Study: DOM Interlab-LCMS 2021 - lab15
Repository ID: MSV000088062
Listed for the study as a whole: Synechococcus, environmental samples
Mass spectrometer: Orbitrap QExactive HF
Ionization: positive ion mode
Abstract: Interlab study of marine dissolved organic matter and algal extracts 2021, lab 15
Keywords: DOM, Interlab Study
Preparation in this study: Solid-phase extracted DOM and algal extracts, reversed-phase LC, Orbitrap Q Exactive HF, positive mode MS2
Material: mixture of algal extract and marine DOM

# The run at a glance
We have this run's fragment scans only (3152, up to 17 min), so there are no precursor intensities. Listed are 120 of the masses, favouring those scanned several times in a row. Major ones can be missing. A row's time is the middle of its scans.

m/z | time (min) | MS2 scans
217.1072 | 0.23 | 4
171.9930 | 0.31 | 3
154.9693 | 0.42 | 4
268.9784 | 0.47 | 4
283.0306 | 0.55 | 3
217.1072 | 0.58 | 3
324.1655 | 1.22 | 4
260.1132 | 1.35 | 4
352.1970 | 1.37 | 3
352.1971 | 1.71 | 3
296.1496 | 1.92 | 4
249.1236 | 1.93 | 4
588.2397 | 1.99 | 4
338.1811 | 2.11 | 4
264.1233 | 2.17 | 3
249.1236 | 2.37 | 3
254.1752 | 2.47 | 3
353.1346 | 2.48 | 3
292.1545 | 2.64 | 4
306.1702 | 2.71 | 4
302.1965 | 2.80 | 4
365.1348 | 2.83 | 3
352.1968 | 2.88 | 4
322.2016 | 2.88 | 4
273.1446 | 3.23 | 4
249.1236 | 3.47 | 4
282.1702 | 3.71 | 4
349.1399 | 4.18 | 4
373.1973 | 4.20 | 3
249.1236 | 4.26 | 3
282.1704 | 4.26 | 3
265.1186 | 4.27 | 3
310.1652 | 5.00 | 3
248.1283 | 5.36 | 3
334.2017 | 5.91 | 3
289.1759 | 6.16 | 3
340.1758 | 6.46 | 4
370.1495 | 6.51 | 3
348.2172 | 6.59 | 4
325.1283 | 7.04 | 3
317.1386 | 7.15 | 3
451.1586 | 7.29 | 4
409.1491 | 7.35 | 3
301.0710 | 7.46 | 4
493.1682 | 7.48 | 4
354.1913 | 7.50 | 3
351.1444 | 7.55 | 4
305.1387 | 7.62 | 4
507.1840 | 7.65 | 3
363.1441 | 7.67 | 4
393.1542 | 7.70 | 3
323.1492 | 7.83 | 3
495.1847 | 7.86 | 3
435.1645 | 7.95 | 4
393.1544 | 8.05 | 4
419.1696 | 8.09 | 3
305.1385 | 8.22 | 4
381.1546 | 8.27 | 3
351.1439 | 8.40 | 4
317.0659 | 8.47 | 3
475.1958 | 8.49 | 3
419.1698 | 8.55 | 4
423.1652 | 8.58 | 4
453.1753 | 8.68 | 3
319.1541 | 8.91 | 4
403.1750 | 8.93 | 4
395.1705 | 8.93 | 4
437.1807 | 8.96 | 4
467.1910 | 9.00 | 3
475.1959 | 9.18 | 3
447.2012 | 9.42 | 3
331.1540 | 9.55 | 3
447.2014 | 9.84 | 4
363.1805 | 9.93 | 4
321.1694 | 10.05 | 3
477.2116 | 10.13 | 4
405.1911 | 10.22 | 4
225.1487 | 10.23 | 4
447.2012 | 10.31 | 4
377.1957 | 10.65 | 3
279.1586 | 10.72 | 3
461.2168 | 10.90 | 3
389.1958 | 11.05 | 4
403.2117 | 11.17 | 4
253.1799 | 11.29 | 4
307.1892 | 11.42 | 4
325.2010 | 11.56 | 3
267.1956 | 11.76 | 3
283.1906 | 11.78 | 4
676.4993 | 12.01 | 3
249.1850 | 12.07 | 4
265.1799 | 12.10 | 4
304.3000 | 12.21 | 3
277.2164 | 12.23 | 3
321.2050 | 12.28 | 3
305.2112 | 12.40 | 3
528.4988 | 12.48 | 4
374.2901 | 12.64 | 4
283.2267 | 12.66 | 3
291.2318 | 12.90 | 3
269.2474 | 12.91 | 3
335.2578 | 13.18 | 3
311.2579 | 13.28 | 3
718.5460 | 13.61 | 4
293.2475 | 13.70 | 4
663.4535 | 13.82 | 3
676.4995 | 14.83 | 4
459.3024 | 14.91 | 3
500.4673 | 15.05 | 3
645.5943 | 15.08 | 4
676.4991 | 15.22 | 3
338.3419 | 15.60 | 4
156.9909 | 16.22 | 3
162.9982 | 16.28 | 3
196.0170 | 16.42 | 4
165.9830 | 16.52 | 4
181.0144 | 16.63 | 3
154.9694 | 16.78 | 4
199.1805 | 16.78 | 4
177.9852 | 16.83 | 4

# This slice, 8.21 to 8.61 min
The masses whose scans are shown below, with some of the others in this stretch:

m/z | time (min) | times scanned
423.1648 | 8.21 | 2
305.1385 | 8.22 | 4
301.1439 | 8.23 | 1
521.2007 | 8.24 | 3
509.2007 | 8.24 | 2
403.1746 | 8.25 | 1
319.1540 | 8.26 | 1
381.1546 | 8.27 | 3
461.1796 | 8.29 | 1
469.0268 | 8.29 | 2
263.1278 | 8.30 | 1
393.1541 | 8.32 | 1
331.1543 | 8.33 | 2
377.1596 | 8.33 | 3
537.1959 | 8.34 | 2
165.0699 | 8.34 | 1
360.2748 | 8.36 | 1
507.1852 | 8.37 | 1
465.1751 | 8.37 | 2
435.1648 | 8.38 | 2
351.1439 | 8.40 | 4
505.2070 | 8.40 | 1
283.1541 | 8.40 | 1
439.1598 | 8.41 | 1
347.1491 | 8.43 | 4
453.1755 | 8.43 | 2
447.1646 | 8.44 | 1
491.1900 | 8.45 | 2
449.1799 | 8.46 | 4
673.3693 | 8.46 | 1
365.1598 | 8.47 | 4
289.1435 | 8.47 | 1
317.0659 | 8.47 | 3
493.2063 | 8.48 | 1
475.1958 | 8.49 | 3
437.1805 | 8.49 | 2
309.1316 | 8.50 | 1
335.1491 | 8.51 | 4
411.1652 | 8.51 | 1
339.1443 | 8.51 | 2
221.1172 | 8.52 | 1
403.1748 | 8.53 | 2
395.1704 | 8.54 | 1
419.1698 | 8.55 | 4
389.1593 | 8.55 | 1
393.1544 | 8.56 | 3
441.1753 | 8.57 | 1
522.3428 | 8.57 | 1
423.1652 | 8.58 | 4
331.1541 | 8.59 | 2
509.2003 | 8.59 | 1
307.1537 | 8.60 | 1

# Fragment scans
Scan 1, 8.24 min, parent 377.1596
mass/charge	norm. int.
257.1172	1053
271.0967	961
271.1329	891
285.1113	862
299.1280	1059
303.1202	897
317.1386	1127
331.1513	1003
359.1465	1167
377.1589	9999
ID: The ion is C20H25O7+. Confidence 0.99.
Peaks:
- m/z 377.1589 precursor
- m/z 317.1386 C18H21O5+ (C2H4O2 lost)
- m/z 299.1280 C18H19O4+ (C2H6O3 lost)
- m/z 271.1329 C17H19O3+ (C3H6O4 lost)
- m/z 271.0967 C16H15O4+ (C4H10O3 lost)
- m/z 257.1172 C16H17O3+ (C4H8O4 lost)

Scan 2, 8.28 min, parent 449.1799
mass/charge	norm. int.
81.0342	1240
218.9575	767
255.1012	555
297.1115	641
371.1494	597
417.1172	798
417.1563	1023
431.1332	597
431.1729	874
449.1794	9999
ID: Tentative composition C23H29O9+. This scan alone may not settle the call. Confidence 0.77.
Peaks:
- m/z 449.1794 precursor
- m/z 417.1563 C22H25O8+ (CH4O lost)
- m/z 371.1494 C21H23O6+ (C2H6O3 lost)
- m/z 81.0342 C5H5O+

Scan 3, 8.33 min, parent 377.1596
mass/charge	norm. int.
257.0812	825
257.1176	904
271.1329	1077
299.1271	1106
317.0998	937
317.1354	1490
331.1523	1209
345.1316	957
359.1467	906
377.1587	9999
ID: The ion is C20H25O7+. Confidence 0.99.
Peaks:
- m/z 377.1587 precursor
- m/z 271.1329 C17H19O3+ (C3H6O4 lost)
- m/z 257.1176 C16H17O3+ (C4H8O4 lost)
- m/z 257.0812 C15H13O4+ (C5H12O3 lost)

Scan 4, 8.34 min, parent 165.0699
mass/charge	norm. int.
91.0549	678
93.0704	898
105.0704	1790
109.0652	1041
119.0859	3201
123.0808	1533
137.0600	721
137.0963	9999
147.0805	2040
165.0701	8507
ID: Small ions: 91.0549 C7H7+. No confident formula. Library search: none.

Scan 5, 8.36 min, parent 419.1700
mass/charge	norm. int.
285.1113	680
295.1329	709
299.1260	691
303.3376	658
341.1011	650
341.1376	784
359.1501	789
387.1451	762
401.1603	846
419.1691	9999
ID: The ion is C22H27O8+. Confidence 0.98.
Peaks:
- m/z 419.1691 precursor
- m/z 401.1603 C22H25O7+ (H2O lost)
- m/z 387.1451 C21H23O7+ (CH4O lost)
- m/z 359.1501 C20H23O6+ (C2H4O2 lost)
- m/z 295.1329 C19H19O3+ (C3H8O5 lost)

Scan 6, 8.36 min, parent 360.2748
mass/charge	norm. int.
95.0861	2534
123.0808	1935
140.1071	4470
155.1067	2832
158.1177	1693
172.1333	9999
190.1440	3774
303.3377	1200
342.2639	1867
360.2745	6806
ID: Ion C19H38NO5+, likely [M+H]+ of C19H37NO5; structure open. Confidence 0.95.
Peaks:
- m/z 360.2745 precursor
- m/z 342.2639 C19H36NO4+ (H2O lost)
- m/z 190.1440 C9H20NO3+ (C10H18O2 lost)
- m/z 172.1333 C9H18NO2+ (C10H20O3 lost)
- m/z 158.1177 C8H16NO2+
- m/z 155.1067 C9H15O2+
- m/z 140.1071 C8H14NO+
- m/z 123.0808 C8H11O+
- m/z 95.0861 C7H11+

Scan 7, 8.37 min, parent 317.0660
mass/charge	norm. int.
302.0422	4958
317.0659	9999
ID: The ion is C16H13O7+. Confidence 1.00. Class: Flavonoids.
Peaks:
- m/z 317.0659 precursor
- m/z 302.0422 C15H10O7+•

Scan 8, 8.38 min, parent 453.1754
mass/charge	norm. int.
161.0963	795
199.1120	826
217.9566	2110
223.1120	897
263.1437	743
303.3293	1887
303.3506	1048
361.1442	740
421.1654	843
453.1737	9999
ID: No confident formula. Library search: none.

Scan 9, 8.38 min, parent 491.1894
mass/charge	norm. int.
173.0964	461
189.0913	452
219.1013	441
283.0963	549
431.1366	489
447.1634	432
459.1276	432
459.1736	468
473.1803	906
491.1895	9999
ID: Tentative composition C23H32NaO10+. Confidence 0.81.
Peaks:
- m/z 491.1895 precursor
- m/z 473.1803 C23H30NaO9+ (H2O lost)
- m/z 447.1634 C21H28NaO9+ (C2H4O lost)
- m/z 219.1013 C13H15O3+
- m/z 189.0913 C12H13O2+
- m/z 173.0964 C12H13O+

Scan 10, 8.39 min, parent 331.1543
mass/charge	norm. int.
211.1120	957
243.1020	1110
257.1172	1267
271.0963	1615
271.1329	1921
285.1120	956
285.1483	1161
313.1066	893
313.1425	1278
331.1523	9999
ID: Precursor loses C2H4O2 to 271.1329. No confident formula. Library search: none.

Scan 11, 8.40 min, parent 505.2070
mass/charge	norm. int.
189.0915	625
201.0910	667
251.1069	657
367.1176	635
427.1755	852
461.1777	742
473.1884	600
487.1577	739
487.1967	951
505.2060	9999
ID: The ion is C26H33O10+. Confidence 0.94.
Peaks:
- m/z 505.2060 precursor
- m/z 487.1967 C26H31O9+ (H2O lost)
- m/z 427.1755 C24H27O7+ (C2H6O3 lost)
- m/z 251.1069 C17H15O2+
- m/z 201.0910 C13H13O2+
- m/z 189.0915 C12H13O2+

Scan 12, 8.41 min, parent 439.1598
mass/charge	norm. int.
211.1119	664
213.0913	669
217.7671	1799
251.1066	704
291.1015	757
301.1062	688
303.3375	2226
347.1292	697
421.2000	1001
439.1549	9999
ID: No confident formula. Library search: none.

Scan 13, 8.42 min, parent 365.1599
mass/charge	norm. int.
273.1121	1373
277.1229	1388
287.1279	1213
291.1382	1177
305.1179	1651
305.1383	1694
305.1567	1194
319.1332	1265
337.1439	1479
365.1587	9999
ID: Ion C19H25O7+, likely [M+H]+ of C19H24O7; structure open. Confidence 0.75.
Peaks:
- m/z 365.1587 precursor
- m/z 305.1383 C17H21O5+ (C2H4O2 lost)
- m/z 287.1279 C17H19O4+ (C2H6O3 lost)
- m/z 273.1121 C16H17O4+ (C3H8O3 lost)

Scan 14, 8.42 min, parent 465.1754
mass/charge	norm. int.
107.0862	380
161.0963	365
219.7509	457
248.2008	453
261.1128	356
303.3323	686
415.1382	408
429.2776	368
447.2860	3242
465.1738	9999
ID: Small ions: 161.0963 C11H13O+, 107.0862 C8H11+. No confident formula. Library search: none.

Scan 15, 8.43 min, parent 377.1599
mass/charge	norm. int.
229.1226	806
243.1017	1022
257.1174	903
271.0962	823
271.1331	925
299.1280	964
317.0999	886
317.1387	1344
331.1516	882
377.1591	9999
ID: Ion C20H25O7+, likely [M+H]+ of C20H24O7; structure open. Confidence 0.75.
Peaks:
- m/z 377.1591 precursor
- m/z 317.1387 C18H21O5+ (C2H4O2 lost)
- m/z 299.1280 C18H19O4+ (C2H6O3 lost)
- m/z 271.1331 C17H19O3+ (C3H6O4 lost)
- m/z 257.1174 C16H17O3+ (C4H8O4 lost)
- m/z 243.1017 C15H15O3+ (C5H10O4 lost)
- m/z 229.1226 C15H17O2+ (C5H8O5 lost)

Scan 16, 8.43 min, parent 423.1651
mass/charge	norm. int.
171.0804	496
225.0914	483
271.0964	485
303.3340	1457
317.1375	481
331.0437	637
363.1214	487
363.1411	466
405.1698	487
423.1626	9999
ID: Small ions: 171.0804 C12H11O+. No confident formula. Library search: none.

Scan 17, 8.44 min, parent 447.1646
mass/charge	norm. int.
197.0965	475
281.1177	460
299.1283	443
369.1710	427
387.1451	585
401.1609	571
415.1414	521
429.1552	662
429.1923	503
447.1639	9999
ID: Tentative composition C23H27O9+. Confidence 0.89.
Peaks:
- m/z 447.1639 precursor
- m/z 429.1552 C23H25O8+ (H2O lost)
- m/z 401.1609 C22H25O7+ (CH2O2 lost)
- m/z 387.1451 C21H23O7+ (C2H4O2 lost)
- m/z 369.1710 C22H25O5+ (CH2O4 lost)
- m/z 299.1283 C18H19O4+ (C5H8O5 lost)
- m/z 281.1177 C18H17O3+ (C5H10O6 lost)
- m/z 197.0965 C14H13O+

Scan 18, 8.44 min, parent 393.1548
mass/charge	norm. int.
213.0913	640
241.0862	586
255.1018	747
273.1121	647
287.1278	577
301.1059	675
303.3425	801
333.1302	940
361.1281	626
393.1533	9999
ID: Ion C20H25O8+, likely [M+H]+ of C20H24O8; structure open. Confidence 0.84.
Peaks:
- m/z 393.1533 precursor
- m/z 361.1281 C19H21O7+ (CH4O lost)
- m/z 287.1278 C17H19O4+ (C3H6O4 lost)
- m/z 273.1121 C16H17O4+ (C4H8O4 lost)
- m/z 255.1018 C16H15O3+ (C4H10O5 lost)
- m/z 241.0862 C15H13O3+ (C5H12O5 lost)
- m/z 213.0913 C14H13O2+ (C6H12O6 lost)

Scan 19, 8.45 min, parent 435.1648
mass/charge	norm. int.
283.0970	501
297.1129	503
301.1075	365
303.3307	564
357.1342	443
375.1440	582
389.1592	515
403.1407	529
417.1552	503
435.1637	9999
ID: Ion C22H27O9+, likely [M+H]+ of C22H26O9; structure open. Confidence 0.83.
Peaks:
- m/z 435.1637 precursor
- m/z 417.1552 C22H25O8+ (H2O lost)
- m/z 403.1407 C21H23O8+ (CH4O lost)
- m/z 375.1440 C20H23O7+ (C2H4O2 lost)
- m/z 357.1342 C20H21O6+ (C2H6O3 lost)
- m/z 301.1075 C17H17O5+ (C5H10O4 lost)
- m/z 297.1129 C18H17O4+ (C4H10O5 lost)
- m/z 283.0970 C17H15O4+ (C5H12O5 lost)

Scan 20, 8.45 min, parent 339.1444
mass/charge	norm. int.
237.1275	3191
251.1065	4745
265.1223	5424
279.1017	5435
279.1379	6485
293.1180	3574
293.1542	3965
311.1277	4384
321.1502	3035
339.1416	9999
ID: The ion is C17H23O7+. Another ion of the same compound would help confirm this.

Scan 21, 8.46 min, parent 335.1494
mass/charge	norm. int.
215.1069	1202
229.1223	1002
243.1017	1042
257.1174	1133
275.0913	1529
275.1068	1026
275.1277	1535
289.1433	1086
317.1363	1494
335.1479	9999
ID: The ion is C18H23O6+. Confidence 0.99.
Peaks:
- m/z 335.1479 precursor
- m/z 289.1433 C17H21O4+ (CH2O2 lost)
- m/z 275.1277 C16H19O4+ (C2H4O2 lost)
- m/z 275.0913 C15H15O5+ (C3H8O lost)
- m/z 257.1174 C16H17O3+ (C2H6O3 lost)
- m/z 243.1017 C15H15O3+ (C3H8O3 lost)
- m/z 229.1223 C15H17O2+ (C3H6O4 lost)
- m/z 215.1069 C14H15O2+ (C4H8O4 lost)

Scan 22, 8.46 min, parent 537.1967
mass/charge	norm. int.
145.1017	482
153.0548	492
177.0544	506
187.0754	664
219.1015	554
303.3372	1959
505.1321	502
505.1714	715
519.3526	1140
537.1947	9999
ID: Precursor loses CH4O to 505.1714. Small ions: 153.0548 C8H9O3+, 145.1017 C11H13+. No confident formula. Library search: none.

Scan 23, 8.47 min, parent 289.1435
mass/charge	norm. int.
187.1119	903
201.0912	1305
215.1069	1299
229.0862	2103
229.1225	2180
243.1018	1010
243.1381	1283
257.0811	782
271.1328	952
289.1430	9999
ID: The ion is C17H21O4+. Confidence 1.00.
Peaks:
- m/z 289.1430 precursor
- m/z 271.1328 C17H19O3+ (H2O lost)
- m/z 243.1381 C16H19O2+ (CH2O2 lost)
- m/z 243.1018 C15H15O3+ (C2H6O lost)
- m/z 229.1225 C15H17O2+ (C2H4O2 lost)
- m/z 229.0862 C14H13O3+ (C3H8O lost)
- m/z 215.1069 C14H15O2+ (C3H6O2 lost)
- m/z 201.0912 C13H13O2+ (C4H8O2 lost)
- m/z 187.1119 C13H15O+ (C4H6O3 lost)

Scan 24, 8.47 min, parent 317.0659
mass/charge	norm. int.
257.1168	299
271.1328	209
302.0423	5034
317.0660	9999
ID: The ion is C16H13O7+. Confidence 0.99.
Peaks:
- m/z 317.0660 precursor
- m/z 302.0423 C15H10O7+•

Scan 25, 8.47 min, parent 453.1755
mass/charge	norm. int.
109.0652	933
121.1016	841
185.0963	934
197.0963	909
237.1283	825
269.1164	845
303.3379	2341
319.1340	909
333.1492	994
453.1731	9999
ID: Small ions: 121.1016 C9H13+, 109.0652 C7H9O+. No confident formula. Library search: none.

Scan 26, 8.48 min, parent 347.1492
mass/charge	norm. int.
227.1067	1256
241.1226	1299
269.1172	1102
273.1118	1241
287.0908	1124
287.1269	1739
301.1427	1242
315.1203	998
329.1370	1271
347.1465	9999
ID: No confident formula. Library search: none.

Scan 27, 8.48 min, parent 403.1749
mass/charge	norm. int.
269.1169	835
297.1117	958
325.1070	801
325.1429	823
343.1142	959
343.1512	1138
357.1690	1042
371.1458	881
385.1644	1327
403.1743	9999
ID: Ion C22H27O7+, likely [M+H]+ of C22H26O7; structure open.

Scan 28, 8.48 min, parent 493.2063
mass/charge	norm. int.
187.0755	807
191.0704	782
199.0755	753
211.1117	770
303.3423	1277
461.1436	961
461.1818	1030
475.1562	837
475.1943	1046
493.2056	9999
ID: Tentative composition C25H33O10+. This scan alone may not settle the call. Confidence 0.75.
Peaks:
- m/z 493.2056 precursor
- m/z 461.1818 C24H29O9+ (CH4O lost)
- m/z 211.1117 C15H15O+
- m/z 199.0755 C13H11O2+
- m/z 191.0704 C11H11O3+
- m/z 187.0755 C12H11O2+

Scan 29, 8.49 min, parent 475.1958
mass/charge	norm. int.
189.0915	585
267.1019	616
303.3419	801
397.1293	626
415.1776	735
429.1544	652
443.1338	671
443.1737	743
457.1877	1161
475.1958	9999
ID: Tentative composition C25H31O9+. Confidence 0.81.
Peaks:
- m/z 475.1958 precursor
- m/z 457.1877 C25H29O8+ (H2O lost)
- m/z 429.1544 C23H25O8+ (C2H6O lost)
- m/z 415.1776 C23H27O7+ (C2H4O2 lost)
- m/z 397.1293 C22H21O7+
- m/z 267.1019 C17H15O3+
- m/z 189.0915 C12H13O2+

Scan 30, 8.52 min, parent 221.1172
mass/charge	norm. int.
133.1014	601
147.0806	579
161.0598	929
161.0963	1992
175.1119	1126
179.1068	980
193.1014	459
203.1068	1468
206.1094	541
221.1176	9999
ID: The ion is C13H17O3+. Confidence 1.00.
Peaks:
- m/z 221.1176 precursor
- m/z 203.1068 C13H15O2+ (H2O lost)
- m/z 179.1068 C11H15O2+ (C2H2O lost)
- m/z 175.1119 C12H15O+ (CH2O2 lost)
- m/z 161.0963 C11H13O+ (C2H4O2 lost)
- m/z 161.0598 C10H9O2+ (C3H8O lost)
- m/z 147.0806 C10H11O+ (C3H6O2 lost)
- m/z 133.1014 C10H13+ (C3H4O3 lost)

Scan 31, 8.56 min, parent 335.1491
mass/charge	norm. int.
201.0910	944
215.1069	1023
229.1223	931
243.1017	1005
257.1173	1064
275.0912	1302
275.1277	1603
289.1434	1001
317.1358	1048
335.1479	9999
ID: The ion is C18H23O6+. Confidence 0.98.
Peaks:
- m/z 335.1479 precursor
- m/z 289.1434 C17H21O4+ (CH2O2 lost)
- m/z 275.1277 C16H19O4+ (C2H4O2 lost)
- m/z 275.0912 C15H15O5+ (C3H8O lost)
- m/z 257.1173 C16H17O3+ (C2H6O3 lost)
- m/z 243.1017 C15H15O3+ (C3H8O3 lost)
- m/z 229.1223 C15H17O2+ (C3H6O4 lost)
- m/z 215.1069 C14H15O2+ (C4H8O4 lost)
- m/z 201.0910 C13H13O2+ (C5H10O4 lost)

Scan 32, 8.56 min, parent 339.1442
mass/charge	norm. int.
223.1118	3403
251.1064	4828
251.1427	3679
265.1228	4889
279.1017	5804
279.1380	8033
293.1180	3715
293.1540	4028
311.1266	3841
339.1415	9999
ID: The ion is C17H23O7+. Another ion of the same compound would help confirm this.

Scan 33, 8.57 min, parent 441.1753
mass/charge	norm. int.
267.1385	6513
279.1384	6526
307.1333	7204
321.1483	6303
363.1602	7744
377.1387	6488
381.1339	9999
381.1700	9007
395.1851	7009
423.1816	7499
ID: Tentative composition C21H29O10+. Another ion of the same compound would help confirm this.

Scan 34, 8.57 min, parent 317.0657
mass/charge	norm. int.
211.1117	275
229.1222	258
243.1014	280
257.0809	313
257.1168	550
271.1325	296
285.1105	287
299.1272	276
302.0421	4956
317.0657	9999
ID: The ion is C16H13O7+. Confidence 0.99.
Peaks:
- m/z 317.0657 precursor
- m/z 302.0421 C15H10O7+•

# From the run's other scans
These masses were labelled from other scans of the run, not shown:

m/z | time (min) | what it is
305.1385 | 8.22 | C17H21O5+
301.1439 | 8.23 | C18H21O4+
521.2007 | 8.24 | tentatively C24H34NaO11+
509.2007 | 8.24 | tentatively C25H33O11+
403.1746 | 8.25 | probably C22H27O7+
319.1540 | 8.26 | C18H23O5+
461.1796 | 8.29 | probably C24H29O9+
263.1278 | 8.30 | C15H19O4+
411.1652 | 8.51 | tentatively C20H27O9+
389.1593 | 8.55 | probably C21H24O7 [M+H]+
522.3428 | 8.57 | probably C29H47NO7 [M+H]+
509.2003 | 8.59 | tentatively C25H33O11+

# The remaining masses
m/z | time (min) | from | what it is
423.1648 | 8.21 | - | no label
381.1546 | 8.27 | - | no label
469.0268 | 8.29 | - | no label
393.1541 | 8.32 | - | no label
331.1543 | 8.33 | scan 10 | no label
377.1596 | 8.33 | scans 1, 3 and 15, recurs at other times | probably C20H24O7 [M+H]+ (perhaps background, or a peak's tail)
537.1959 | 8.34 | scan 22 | no label
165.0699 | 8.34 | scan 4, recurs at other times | no label (perhaps background, or a peak's tail)
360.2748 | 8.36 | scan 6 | probably C19H37NO5 [M+H]+
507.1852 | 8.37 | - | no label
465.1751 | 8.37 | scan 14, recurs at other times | no label (perhaps background, or a peak's tail)
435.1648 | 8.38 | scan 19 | probably C22H26O9 [M+H]+
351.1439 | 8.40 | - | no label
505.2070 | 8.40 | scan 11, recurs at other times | C26H33O10+ (perhaps background, or a peak's tail)
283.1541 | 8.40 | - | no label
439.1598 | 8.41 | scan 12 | no label
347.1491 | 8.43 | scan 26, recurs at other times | no label (perhaps background, or a peak's tail)
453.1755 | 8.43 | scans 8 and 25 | no label
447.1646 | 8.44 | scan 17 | tentatively C23H27O9+
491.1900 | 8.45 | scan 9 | tentatively C23H32NaO10+
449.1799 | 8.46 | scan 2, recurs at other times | tentatively C23H29O9+ (perhaps background, or a peak's tail)
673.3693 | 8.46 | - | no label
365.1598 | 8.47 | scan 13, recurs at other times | probably C19H24O7 [M+H]+ (perhaps background, or a peak's tail)
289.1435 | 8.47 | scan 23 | C17H21O4+
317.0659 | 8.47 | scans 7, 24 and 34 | C16H13O7+
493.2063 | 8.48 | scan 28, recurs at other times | tentatively C25H33O10+ (perhaps background, or a peak's tail)
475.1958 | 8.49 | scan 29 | tentatively C25H31O9+
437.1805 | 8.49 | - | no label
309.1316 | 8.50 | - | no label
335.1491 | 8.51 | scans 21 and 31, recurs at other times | C18H23O6+ (perhaps background, or a peak's tail)
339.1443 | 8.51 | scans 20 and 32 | probably C17H23O7+
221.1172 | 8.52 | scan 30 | C13H17O3+
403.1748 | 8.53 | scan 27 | probably C22H26O7 [M+H]+
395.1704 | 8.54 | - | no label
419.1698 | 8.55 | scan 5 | C22H27O8+
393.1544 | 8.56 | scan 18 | probably C20H24O8 [M+H]+
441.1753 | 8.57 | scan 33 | tentatively C21H29O10+
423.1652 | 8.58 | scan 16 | no label
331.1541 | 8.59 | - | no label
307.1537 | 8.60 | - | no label